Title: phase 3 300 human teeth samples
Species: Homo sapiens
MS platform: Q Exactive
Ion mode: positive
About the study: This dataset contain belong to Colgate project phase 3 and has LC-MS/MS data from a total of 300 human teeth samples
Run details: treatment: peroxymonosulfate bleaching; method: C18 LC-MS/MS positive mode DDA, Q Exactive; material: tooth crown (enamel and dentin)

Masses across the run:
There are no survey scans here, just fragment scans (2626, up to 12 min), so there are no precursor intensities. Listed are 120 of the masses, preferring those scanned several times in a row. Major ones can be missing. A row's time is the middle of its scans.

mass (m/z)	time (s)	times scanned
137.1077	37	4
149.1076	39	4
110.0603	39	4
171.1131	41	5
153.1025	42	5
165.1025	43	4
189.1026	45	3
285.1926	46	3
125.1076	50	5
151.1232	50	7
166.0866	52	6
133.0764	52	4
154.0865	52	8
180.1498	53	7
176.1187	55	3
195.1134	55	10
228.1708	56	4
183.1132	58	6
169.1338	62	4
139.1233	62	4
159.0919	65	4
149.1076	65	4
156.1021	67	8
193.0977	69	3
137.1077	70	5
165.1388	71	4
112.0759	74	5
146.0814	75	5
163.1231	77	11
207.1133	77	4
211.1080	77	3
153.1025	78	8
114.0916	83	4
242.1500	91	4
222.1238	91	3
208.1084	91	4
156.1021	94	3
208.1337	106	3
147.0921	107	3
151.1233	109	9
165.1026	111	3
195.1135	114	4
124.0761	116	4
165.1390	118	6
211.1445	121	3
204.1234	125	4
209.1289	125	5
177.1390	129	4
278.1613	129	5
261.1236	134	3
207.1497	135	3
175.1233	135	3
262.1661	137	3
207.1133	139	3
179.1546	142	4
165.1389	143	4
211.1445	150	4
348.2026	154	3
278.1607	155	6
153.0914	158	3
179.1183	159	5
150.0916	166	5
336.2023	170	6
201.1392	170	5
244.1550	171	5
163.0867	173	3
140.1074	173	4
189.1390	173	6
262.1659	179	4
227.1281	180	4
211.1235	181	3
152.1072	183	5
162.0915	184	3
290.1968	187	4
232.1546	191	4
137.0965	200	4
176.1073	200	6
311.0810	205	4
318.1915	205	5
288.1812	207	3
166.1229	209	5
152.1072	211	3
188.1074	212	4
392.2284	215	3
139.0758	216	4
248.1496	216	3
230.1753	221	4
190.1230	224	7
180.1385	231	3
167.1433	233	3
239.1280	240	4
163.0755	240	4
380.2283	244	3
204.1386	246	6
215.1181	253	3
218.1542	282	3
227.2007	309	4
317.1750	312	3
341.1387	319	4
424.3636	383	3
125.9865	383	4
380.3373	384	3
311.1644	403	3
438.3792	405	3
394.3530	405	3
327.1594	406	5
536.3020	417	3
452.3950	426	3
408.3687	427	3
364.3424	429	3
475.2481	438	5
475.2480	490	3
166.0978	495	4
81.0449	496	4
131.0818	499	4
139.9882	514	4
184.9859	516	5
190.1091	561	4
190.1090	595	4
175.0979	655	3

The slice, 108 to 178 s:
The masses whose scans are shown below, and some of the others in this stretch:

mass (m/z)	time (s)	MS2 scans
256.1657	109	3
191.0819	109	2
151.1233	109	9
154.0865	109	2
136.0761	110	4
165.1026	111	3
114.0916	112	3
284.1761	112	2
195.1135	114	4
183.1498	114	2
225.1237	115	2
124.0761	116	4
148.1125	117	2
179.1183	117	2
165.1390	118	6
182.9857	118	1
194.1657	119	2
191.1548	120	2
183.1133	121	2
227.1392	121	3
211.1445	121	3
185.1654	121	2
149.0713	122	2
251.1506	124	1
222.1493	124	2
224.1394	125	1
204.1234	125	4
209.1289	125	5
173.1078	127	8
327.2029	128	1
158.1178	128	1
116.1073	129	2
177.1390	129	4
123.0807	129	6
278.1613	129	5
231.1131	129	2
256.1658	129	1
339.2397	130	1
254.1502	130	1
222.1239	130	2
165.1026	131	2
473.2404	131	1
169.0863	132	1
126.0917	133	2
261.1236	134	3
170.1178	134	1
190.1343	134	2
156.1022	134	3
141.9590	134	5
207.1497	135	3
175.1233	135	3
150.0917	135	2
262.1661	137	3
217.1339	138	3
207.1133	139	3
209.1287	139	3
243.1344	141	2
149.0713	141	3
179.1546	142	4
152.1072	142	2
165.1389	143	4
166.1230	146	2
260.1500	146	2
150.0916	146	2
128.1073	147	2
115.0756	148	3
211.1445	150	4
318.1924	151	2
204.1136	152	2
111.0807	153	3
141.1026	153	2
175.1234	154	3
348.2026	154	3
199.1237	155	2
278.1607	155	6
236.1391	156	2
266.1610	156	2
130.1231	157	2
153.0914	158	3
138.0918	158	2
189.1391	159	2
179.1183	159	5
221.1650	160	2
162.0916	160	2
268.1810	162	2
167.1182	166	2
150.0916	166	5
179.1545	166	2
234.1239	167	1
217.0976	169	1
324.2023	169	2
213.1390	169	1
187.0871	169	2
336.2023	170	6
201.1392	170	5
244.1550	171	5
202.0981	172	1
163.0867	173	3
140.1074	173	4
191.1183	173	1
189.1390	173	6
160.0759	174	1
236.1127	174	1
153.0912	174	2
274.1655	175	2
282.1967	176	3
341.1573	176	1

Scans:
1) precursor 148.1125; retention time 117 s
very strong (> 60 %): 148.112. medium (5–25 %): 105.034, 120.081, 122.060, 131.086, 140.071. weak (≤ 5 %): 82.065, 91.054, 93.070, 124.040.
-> Composition C10H14N+; not identified further.

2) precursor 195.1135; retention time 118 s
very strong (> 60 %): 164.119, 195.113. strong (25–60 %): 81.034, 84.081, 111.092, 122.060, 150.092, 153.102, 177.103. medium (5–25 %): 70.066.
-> Ion formula probably C10H15N2O2+.
Peak assignments:
- 70.066 C4H8N+
- 81.034 C5H5O+
- 84.081 C5H10N+
- 111.092 C6H11N2+ loss of C4H4O2
- 122.060 C7H8NO+ loss of C3H7NO
- 150.092 C9H12NO+ loss of CH3NO
- 153.102 C8H13N2O+ loss of C2H2O
- 177.103 C10H13N2O+ loss of H2O
- 195.113 precursor

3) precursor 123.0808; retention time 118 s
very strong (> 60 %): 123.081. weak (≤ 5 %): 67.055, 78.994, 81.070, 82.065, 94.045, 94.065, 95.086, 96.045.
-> Ion formula probably C8H11O+. This scan alone may not settle the call.

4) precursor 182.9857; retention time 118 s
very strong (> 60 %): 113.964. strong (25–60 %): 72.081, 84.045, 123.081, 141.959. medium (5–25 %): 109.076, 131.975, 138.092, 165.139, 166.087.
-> Reads as iron adduct ion (FeC5H7N2O2+).

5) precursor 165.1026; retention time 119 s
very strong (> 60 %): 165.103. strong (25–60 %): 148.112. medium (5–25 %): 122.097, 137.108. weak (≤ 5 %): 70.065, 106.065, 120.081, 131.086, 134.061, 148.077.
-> Ion formula probably C9H13N2O+.

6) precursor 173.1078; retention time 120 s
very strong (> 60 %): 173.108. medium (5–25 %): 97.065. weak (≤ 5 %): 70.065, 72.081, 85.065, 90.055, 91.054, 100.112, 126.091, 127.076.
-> Ion formula probably C11H13N2+. This scan alone may not settle the call.

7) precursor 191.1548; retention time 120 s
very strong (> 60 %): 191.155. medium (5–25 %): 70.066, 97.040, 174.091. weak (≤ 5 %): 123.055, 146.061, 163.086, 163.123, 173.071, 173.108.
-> Ion formula probably C12H19N2+. This scan alone may not settle the call.

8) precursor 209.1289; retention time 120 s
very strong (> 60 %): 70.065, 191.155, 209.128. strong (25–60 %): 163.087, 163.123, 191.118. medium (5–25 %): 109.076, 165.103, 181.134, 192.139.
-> Composition C11H17N2O2+; not identified further.
Peak assignments:
- 70.065 C4H8N+
- 109.076 C6H9N2+
- 163.087 C9H11N2O+ loss of C2H6O
- 163.123 C10H15N2+ loss of CH2O2
- 165.103 C9H13N2O+ loss of C2H4O
- 181.134 C10H17N2O+ loss of CO
- 191.118 C11H15N2O+ loss of H2O
- 209.128 precursor

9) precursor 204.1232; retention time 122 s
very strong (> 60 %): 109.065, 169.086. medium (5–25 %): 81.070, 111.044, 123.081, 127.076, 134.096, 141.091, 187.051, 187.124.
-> C9H18NO4+; most likely C9H14O4 as [M+NH4]+. No structure assigned.
Ranked candidates for C9H14O4 [M+NH4]+:
- 3-(2,2-dimethyl-5-oxooxolan-3-yl)propanoic acid, CC1(C)OC(=O)CC1CCC(=O)O 0.06
- 3-hydroxy-5,5-dimethyl-3-(2-oxopropyl)oxolan-2-one, CC(=O)CC1(O)CC(C)(C)OC1=O 0.04
- none of these 0.90
Peak assignments:
- 81.070 C6H9+
- 109.065 C7H9O+
- 111.044 C6H7O2+
- 123.081 C8H11O+
- 127.076 C7H11O2+ loss of C2H7NO2
- 141.091 C8H13O2+ loss of CH5NO2
- 169.086 C9H13O3+ loss of H2O + NH3

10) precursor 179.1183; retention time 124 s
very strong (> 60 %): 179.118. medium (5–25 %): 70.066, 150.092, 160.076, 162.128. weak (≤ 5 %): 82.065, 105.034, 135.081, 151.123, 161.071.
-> Composition C10H15N2O+; not identified further.
Peak assignments:
- 70.066 C4H8N+
- 82.065 C5H8N+ loss of C5H7NO
- 105.034 C7H5O+ loss of C3H10N2
- 135.081 C9H11O+ loss of CH4N2
- 150.092 C9H12NO+ loss of CH3N
- 151.123 C9H15N2+ loss of CO
- 179.118 precursor

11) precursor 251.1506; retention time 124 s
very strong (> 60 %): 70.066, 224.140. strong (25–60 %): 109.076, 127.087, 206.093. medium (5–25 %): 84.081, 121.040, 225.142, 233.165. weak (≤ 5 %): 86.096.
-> Ion formula probably C12H19N4O2+.
Peak assignments:
- 70.066 C4H8N+
- 84.081 C5H10N+
- 86.096 C5H12N+
- 109.076 C6H9N2+
- 121.040 C6H5N2O+
- 127.087 C6H11N2O+
- 206.093 C10H12N3O2+ loss of C2H7N
- 224.140 C11H18N3O2+ loss of HCN

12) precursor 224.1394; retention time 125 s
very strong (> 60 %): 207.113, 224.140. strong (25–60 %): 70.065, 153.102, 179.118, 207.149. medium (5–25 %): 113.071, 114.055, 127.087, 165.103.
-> Composition C11H18N3O2+; not identified further.
Peak assignments:
- 70.065 C4H8N+
- 113.071 C5H9N2O+
- 114.055 C5H8NO2+
- 127.087 C6H11N2O+ loss of C5H7NO
- 153.102 C8H13N2O+ loss of C3H5NO
- 165.103 C9H13N2O+ loss of C2H5NO
- 179.118 C10H15N2O+ loss of CH3NO
- 207.113 C11H15N2O2+ loss of NH3
- 224.140 precursor

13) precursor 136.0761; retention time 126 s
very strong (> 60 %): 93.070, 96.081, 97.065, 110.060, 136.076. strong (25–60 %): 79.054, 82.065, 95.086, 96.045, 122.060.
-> Composition C8H10NO+; not identified further.
Peak assignments:
- 79.054 C6H7+ loss of C2H3NO
- 82.065 C5H8N+ loss of C3H2O
- 93.070 C7H9+ loss of HNCO
- 96.045 C5H6NO+ loss of C3H4
- 97.065 C6H9O+ loss of C2HN
- 110.060 C6H8NO+ loss of C2H2
- 122.060 C7H8NO+ loss of CH2
- 136.076 precursor

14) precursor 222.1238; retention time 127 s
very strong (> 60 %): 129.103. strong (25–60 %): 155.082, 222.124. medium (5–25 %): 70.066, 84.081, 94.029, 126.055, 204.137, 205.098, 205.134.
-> Composition C11H16N3O2+; not identified further.
Peak assignments:
- 70.066 C4H8N+
- 84.081 C5H10N+
- 94.029 C5H4NO+
- 126.055 C6H8NO2+ loss of C5H8N2
- 129.103 C6H13N2O+ loss of C5H3NO
- 155.082 C7H11N2O2+ loss of C4H5N
- 205.098 C11H13N2O2+ loss of NH3
- 222.124 precursor

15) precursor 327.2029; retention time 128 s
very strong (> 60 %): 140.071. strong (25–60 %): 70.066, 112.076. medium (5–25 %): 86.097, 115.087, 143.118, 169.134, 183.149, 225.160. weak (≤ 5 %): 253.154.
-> C15H27N4O4+; most likely C15H26N4O4 as [M+H]+. No structure assigned. Class: Polypeptides.
Peak assignments:
- 70.066 C4H8N+
- 86.097 C5H12N+
- 112.076 C6H10NO+
- 115.087 C5H11N2O+
- 140.071 C7H10NO2+
- 143.118 C7H15N2O+
- 169.134 C9H17N2O+
- 183.149 C10H19N2O+
- 225.160 C12H21N2O2+
- 253.154 C13H21N2O3+ loss of C2H6N2O

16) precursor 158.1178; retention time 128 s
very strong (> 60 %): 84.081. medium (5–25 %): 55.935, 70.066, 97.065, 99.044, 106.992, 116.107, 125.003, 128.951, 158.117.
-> Composition C8H16NO2+; not identified further.
Peak assignments:
- 70.066 C4H8N+ loss of C4H8O2
- 84.081 C5H10N+ loss of C3H6O2
- 97.065 C6H9O+ loss of C2H7NO
- 99.044 C5H7O2+ loss of C3H9N
- 116.107 C6H14NO+ loss of C2H2O
- 158.117 precursor

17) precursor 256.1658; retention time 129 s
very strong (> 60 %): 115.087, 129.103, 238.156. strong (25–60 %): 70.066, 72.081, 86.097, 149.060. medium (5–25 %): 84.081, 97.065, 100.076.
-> C12H22N3O3+; most likely C12H21N3O3 as [M+H]+. No structure assigned.
Peak assignments:
- 70.066 C4H8N+
- 72.081 C4H10N+
- 84.081 C5H10N+
- 86.097 C5H12N+
- 97.065 C6H9O+
- 100.076 C5H10NO+
- 115.087 C5H11N2O+
- 129.103 C6H13N2O+
- 149.060 C9H9O2+
- 238.156 C12H20N3O2+ loss of H2O

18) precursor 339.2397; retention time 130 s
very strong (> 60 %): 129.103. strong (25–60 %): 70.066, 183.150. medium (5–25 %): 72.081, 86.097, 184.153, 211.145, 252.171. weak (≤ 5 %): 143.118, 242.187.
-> C17H31N4O3+; most likely C17H30N4O3 as [M+H]+. No structure assigned.
Peak assignments:
- 70.066 C4H8N+
- 72.081 C4H10N+
- 86.097 C5H12N+
- 129.103 C6H13N2O+
- 183.150 C10H19N2O+
- 211.145 C11H19N2O2+
- 242.187 C12H24N3O2+ loss of C5H7NO
- 252.171 C13H22N3O2+ loss of C4H9NO

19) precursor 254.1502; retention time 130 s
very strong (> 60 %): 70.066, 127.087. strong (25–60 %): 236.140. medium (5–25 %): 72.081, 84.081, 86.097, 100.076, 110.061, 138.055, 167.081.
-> C12H20N3O3+; most likely C12H19N3O3 as [M+H]+. No structure assigned.
Peak assignments:
- 70.066 C4H8N+
- 72.081 C4H10N+
- 84.081 C5H10N+
- 86.097 C5H12N+
- 100.076 C5H10NO+
- 110.061 C6H8NO+
- 127.087 C6H11N2O+
- 138.055 C7H8NO2+
- 167.081 C8H11N2O2+ loss of C4H9NO
- 236.140 C12H18N3O2+ loss of H2O

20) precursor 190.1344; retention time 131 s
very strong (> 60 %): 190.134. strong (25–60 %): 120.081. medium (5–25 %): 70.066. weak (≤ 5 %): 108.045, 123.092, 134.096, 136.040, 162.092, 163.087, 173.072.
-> C11H16N3+; most likely C11H15N3 as [M+H]+. No structure assigned. This scan alone may not settle the call.
Peak assignments:
- 70.066 C4H8N+
- 120.081 C8H10N+ loss of C3H6N2
- 123.092 C7H11N2+ loss of C4H5N
- 134.096 C9H12N+ loss of C2H4N2
- 190.134 precursor

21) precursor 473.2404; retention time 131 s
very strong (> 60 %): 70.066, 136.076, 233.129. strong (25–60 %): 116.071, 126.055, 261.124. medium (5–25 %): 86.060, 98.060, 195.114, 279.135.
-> C24H33N4O6+; most likely C24H32N4O6 as [M+H]+. No structure assigned.
Ranked candidates for C24H32N4O6 [M+H]+:
- O=C(O)C1CCCN1C(=O)C(Cc1ccc(O)cc1)NC(=O)C1CCCN1C(=O)C1CCCN1 (in silico) 0.13
- none of these 0.87
Peak assignments:
- 70.066 C4H8N+
- 86.060 C4H8NO+
- 98.060 C5H8NO+
- 116.071 C5H10NO2+
- 126.055 C6H8NO2+
- 136.076 C8H10NO+
- 195.114 C10H15N2O2+
- 233.129 C13H17N2O2+
- 261.124 C14H17N2O3+
- 279.135 C14H19N2O4+

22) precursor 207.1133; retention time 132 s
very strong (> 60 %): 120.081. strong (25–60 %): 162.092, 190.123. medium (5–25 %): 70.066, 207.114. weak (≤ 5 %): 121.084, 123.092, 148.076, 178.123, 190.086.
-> Composition C11H15N2O2+; not identified further.
Ranked candidates for C11H14N2O2 [M+H]+:
- 2-acetamido-3-phenylpropanamide, CC(=O)NC(Cc1ccccc1)C(N)=O 0.11
- none of these 0.89
Peak assignments:
- 70.066 C4H8N+
- 120.081 C8H10N+ loss of C3H5NO2
- 123.092 C7H11N2+ loss of C4H4O2
- 148.076 C9H10NO+ loss of C2H5NO
- 162.092 C10H12NO+ loss of CH3NO
- 190.086 C11H12NO2+ loss of NH3
- 207.114 precursor

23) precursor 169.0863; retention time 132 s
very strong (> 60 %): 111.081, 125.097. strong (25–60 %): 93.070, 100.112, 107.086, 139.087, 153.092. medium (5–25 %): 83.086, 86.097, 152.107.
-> Precursor loses CO2 to 125.097, C3H2O3 to 83.086. Small ions: 153.092 C9H13O2+, 139.087 C7H11N2O+, 125.097 C8H13O+, 111.081 C7H11O+, 107.086 C8H11+, 93.070 C7H9+, 83.086 C6H11+.

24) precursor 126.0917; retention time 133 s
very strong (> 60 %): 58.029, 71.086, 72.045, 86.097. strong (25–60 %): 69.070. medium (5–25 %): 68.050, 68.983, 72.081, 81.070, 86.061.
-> Ion formula probably C7H12NO+.
Peak assignments:
- 58.029 C2H4NO+ loss of C5H8
- 68.050 C4H6N+ loss of C3H6O
- 69.070 C5H9+ loss of C2H3NO
- 71.086 C5H11+ loss of C2HNO
- 72.045 C3H6NO+ loss of C4H6
- 72.081 C4H10N+ loss of C3H2O
- 81.070 C6H9+ loss of CH3NO
- 86.061 C4H8NO+ loss of C3H4

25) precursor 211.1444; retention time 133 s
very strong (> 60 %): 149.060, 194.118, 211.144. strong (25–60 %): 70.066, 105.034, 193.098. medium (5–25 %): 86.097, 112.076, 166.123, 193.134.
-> Composition C11H19N2O2+; not identified further.
Peak assignments:
- 70.066 C4H8N+
- 86.097 C5H12N+
- 105.034 C7H5O+
- 112.076 C6H10NO+ loss of C5H9NO
- 166.123 C10H16NO+ loss of CH3NO
- 193.134 C11H17N2O+ loss of H2O
- 194.118 C11H16NO2+ loss of NH3
- 211.144 precursor

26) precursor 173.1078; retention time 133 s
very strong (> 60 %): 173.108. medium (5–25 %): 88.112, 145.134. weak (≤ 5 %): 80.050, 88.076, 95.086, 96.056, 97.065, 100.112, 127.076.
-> Composition C11H13N2+; not identified further. This scan alone may not settle the call.

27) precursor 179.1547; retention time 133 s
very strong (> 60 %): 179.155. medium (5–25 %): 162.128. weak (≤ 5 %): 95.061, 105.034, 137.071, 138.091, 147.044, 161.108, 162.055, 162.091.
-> Ion formula probably C11H19N2+.
Peak assignments:
- 95.061 C5H7N2+ loss of C6H12
- 162.128 C11H16N+ loss of NH3
- 179.155 precursor

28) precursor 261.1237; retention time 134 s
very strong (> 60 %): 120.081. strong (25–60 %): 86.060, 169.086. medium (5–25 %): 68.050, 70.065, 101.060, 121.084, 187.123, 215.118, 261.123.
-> Composition C14H17N2O3+; not identified further.
Peak assignments:
- 68.050 C4H6N+
- 70.065 C4H8N+
- 86.060 C4H8NO+
- 101.060 C5H9O2+
- 120.081 C8H10N+
- 169.086 C9H13O3+ loss of C5H4N2
- 187.123 C12H15N2+ loss of C2H2O3
- 215.118 C13H15N2O+ loss of CH2O2
- 261.123 precursor

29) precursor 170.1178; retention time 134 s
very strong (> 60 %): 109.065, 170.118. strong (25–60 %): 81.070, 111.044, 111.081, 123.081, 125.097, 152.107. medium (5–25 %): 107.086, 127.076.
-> Composition C9H16NO2+; not identified further.
Peak assignments:
- 81.070 C6H9+ loss of C3H7NO2
- 107.086 C8H11+ loss of CH5NO2
- 109.065 C7H9O+ loss of C2H7NO
- 111.044 C6H7O2+ loss of C3H9N
- 111.081 C7H11O+ loss of C2H5NO
- 123.081 C8H11O+ loss of CH5NO
- 125.097 C8H13O+ loss of CH3NO
- 127.076 C7H11O2+ loss of C2H5N
- 152.107 C9H14NO+ loss of H2O
- 170.118 precursor

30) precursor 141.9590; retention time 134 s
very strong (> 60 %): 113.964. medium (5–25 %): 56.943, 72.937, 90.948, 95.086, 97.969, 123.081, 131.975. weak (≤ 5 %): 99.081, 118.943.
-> Reads as iron adduct ion (FeC3H4NO2+).

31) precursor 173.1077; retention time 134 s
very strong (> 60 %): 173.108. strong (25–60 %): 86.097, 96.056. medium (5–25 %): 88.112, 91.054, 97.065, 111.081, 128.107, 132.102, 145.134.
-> Ion formula probably C11H13N2+. This scan alone may not settle the call.

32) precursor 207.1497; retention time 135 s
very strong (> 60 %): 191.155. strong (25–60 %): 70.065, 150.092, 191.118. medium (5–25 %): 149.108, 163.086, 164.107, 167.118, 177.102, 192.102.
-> Ion formula probably C12H19N2O+. This scan alone may not settle the call.

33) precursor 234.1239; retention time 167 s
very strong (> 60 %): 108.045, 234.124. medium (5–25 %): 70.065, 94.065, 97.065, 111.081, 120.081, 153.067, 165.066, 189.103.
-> C12H16N3O2+; most likely C12H15N3O2 as [M+H]+. No structure assigned.
Peak assignments:
- 70.065 C4H8N+
- 94.065 C6H8N+
- 97.065 C6H9O+
- 108.045 C6H6NO+
- 111.081 C7H11O+
- 120.081 C8H10N+
- 153.067 C7H9N2O2+ loss of C5H7N
- 165.066 C8H9N2O2+ loss of C4H7N
- 189.103 C11H13N2O+ loss of CH3NO
- 234.124 precursor

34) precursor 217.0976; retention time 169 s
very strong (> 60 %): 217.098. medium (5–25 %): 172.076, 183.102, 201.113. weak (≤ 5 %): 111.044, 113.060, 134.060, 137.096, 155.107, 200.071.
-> C12H13N2O2+; most likely C12H12N2O2 as [M+H]+. No structure assigned.
Peak assignments:
- 111.044 C6H7O2+
- 113.060 C6H9O2+
- 134.060 C8H8NO+ loss of C4H5NO
- 172.076 C11H10NO+ loss of CH3NO
- 200.071 C12H10NO2+ loss of NH3
- 217.098 precursor

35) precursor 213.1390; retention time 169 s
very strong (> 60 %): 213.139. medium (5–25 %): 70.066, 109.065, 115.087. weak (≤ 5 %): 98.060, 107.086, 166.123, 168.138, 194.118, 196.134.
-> Composition C14H17N2+; not identified further. This scan alone may not settle the call.

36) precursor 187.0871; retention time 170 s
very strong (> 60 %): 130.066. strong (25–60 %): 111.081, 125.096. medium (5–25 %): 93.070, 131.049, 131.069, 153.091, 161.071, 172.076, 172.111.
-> Ion formula probably C11H11N2O+. This scan alone may not settle the call.

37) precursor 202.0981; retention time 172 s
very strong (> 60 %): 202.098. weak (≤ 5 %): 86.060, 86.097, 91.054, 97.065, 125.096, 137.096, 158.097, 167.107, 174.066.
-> Precursor loses C2H4 to 174.066. Small ions: 167.107 C10H15O2+, 158.097 C11H12N+, 137.096 C9H13O+, 125.096 C8H13O+, 97.065 C6H9O+, 91.054 C7H7+, 86.097 C5H12N+, 86.060 C4H8NO+.

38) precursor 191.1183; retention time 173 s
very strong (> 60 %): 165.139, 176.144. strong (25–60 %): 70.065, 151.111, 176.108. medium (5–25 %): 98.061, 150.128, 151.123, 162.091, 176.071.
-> Ion formula probably C11H15N2O+.
Peak assignments:
- 70.065 C4H8N+
- 98.061 C5H8NO+ loss of C6H7N
- 151.111 C10H15O+ loss of CN2
- 162.091 C10H12NO+ loss of CH3N

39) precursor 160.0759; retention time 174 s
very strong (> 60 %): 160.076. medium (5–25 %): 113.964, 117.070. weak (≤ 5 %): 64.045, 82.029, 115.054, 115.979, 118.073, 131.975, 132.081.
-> Composition C10H10NO+; not identified further.
Ranked candidates for C10H9NO [M+H]+:
- 3-phenyl-1H-pyrrol-2-ol, Oc1[nH]ccc1-c1ccccc1 0.12
- none of these 0.88
Peak assignments:
- 82.029 C4H4NO+ loss of C6H6
- 115.054 C9H7+ loss of CH3NO
- 117.070 C9H9+ loss of HNCO
- 132.081 C9H10N+ loss of CO
- 160.076 precursor

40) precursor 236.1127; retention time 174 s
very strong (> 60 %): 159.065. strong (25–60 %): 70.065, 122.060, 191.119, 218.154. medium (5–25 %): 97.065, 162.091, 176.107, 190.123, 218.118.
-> Small ions: 159.065 C7H11O4+, 97.065 C6H9O+, 70.065 C4H8N+. Formula candidates: C9H18NO6+, score 0.24.

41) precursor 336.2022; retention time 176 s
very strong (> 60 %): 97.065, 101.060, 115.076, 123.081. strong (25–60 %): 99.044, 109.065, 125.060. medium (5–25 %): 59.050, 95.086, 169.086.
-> C15H30NO7+; most likely C15H26O7 as [M+NH4]+. No structure assigned.
Peak assignments:
- 59.050 C3H7O+
- 95.086 C7H11+
- 97.065 C6H9O+
- 99.044 C5H7O2+
- 101.060 C5H9O2+
- 109.065 C7H9O+
- 115.076 C6H11O2+
- 123.081 C8H11O+
- 125.060 C7H9O2+
- 169.086 C9H13O3+

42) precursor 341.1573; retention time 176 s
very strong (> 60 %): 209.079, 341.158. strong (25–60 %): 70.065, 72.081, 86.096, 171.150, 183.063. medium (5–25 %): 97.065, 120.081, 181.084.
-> Small ions: 171.150 C9H19N2O+, 120.081 C8H10N+, 86.096 C5H12N+, 72.081 C4H10N+, 70.065 C4H8N+. Formula candidates: C13H21N6O5+, score 0.22.

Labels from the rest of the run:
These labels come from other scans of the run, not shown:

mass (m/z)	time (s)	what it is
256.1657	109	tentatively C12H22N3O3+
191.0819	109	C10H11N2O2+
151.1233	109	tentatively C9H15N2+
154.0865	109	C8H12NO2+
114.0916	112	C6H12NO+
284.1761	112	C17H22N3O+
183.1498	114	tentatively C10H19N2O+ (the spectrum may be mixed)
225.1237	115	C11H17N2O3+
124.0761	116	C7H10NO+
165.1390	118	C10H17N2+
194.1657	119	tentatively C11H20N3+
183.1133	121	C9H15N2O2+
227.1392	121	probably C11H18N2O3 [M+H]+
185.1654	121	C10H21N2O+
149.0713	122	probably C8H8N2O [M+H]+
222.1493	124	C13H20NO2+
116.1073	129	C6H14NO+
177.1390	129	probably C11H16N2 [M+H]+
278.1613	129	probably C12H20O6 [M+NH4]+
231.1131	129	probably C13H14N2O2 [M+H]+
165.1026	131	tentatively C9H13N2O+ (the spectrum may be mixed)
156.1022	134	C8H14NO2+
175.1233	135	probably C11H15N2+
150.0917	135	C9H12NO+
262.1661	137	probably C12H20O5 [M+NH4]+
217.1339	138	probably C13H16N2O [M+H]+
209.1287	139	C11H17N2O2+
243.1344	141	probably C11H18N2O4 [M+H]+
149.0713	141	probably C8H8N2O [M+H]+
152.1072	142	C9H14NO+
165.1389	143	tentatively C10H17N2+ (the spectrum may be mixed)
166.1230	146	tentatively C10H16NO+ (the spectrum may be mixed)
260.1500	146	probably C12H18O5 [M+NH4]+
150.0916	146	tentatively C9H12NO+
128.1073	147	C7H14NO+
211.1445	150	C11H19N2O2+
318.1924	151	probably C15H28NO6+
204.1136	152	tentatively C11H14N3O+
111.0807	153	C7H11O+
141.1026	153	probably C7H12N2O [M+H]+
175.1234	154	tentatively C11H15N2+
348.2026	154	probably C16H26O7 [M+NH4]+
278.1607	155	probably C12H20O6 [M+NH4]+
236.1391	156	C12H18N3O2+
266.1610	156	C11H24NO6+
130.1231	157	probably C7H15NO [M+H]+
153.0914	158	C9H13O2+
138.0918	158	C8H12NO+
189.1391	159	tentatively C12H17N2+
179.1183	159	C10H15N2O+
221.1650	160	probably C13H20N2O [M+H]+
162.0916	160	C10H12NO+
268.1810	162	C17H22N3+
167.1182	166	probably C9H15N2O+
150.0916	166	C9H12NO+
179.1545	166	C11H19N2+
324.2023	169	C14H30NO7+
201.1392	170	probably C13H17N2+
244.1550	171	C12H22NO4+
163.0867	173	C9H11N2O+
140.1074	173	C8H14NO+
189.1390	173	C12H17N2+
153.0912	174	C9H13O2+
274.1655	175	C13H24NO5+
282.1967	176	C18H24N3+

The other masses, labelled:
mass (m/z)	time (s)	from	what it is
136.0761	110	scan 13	C8H10NO+
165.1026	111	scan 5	tentatively C9H13N2O+
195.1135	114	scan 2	tentatively C10H15N2O2+
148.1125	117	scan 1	probably C10H14N+
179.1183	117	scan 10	C10H15N2O+
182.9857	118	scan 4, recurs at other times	probably an iron adduct ion (perhaps background, or a peak's tail)
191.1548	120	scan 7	tentatively C12H19N2+
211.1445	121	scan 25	C11H19N2O2+
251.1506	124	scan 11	tentatively C12H19N4O2+
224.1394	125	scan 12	C11H18N3O2+
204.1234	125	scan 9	probably C9H14O4 [M+NH4]+
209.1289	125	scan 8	C11H17N2O2+
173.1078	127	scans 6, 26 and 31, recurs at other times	tentatively C11H13N2+ (perhaps background, or a peak's tail)
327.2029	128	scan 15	probably C15H26N4O4 [M+H]+
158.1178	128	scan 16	C8H16NO2+
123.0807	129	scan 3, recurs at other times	tentatively C8H11O+ (perhaps background, or a peak's tail)
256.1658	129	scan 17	probably C12H21N3O3 [M+H]+
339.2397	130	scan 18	probably C17H30N4O3 [M+H]+
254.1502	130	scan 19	probably C12H19N3O3 [M+H]+
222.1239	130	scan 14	C11H16N3O2+
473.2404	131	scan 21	probably C24H32N4O6 [M+H]+
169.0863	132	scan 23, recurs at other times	no label (perhaps background, or a peak's tail)
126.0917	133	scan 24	tentatively C7H12NO+
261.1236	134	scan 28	C14H17N2O3+
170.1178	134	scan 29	C9H16NO2+
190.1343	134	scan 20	probably C11H15N3 [M+H]+
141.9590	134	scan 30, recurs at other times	probably an iron adduct ion (perhaps background, or a peak's tail)
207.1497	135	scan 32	tentatively C12H19N2O+
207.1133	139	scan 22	C11H15N2O2+
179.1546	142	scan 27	tentatively C11H19N2+
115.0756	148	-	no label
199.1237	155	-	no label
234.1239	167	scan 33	probably C12H15N3O2 [M+H]+
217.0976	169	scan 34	probably C12H12N2O2 [M+H]+
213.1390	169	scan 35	probably C14H17N2+
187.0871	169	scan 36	tentatively C11H11N2O+
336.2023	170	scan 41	probably C15H26O7 [M+NH4]+
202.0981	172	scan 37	no label
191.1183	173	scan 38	tentatively C11H15N2O+
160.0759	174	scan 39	C10H10NO+
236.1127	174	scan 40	no label
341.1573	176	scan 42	no label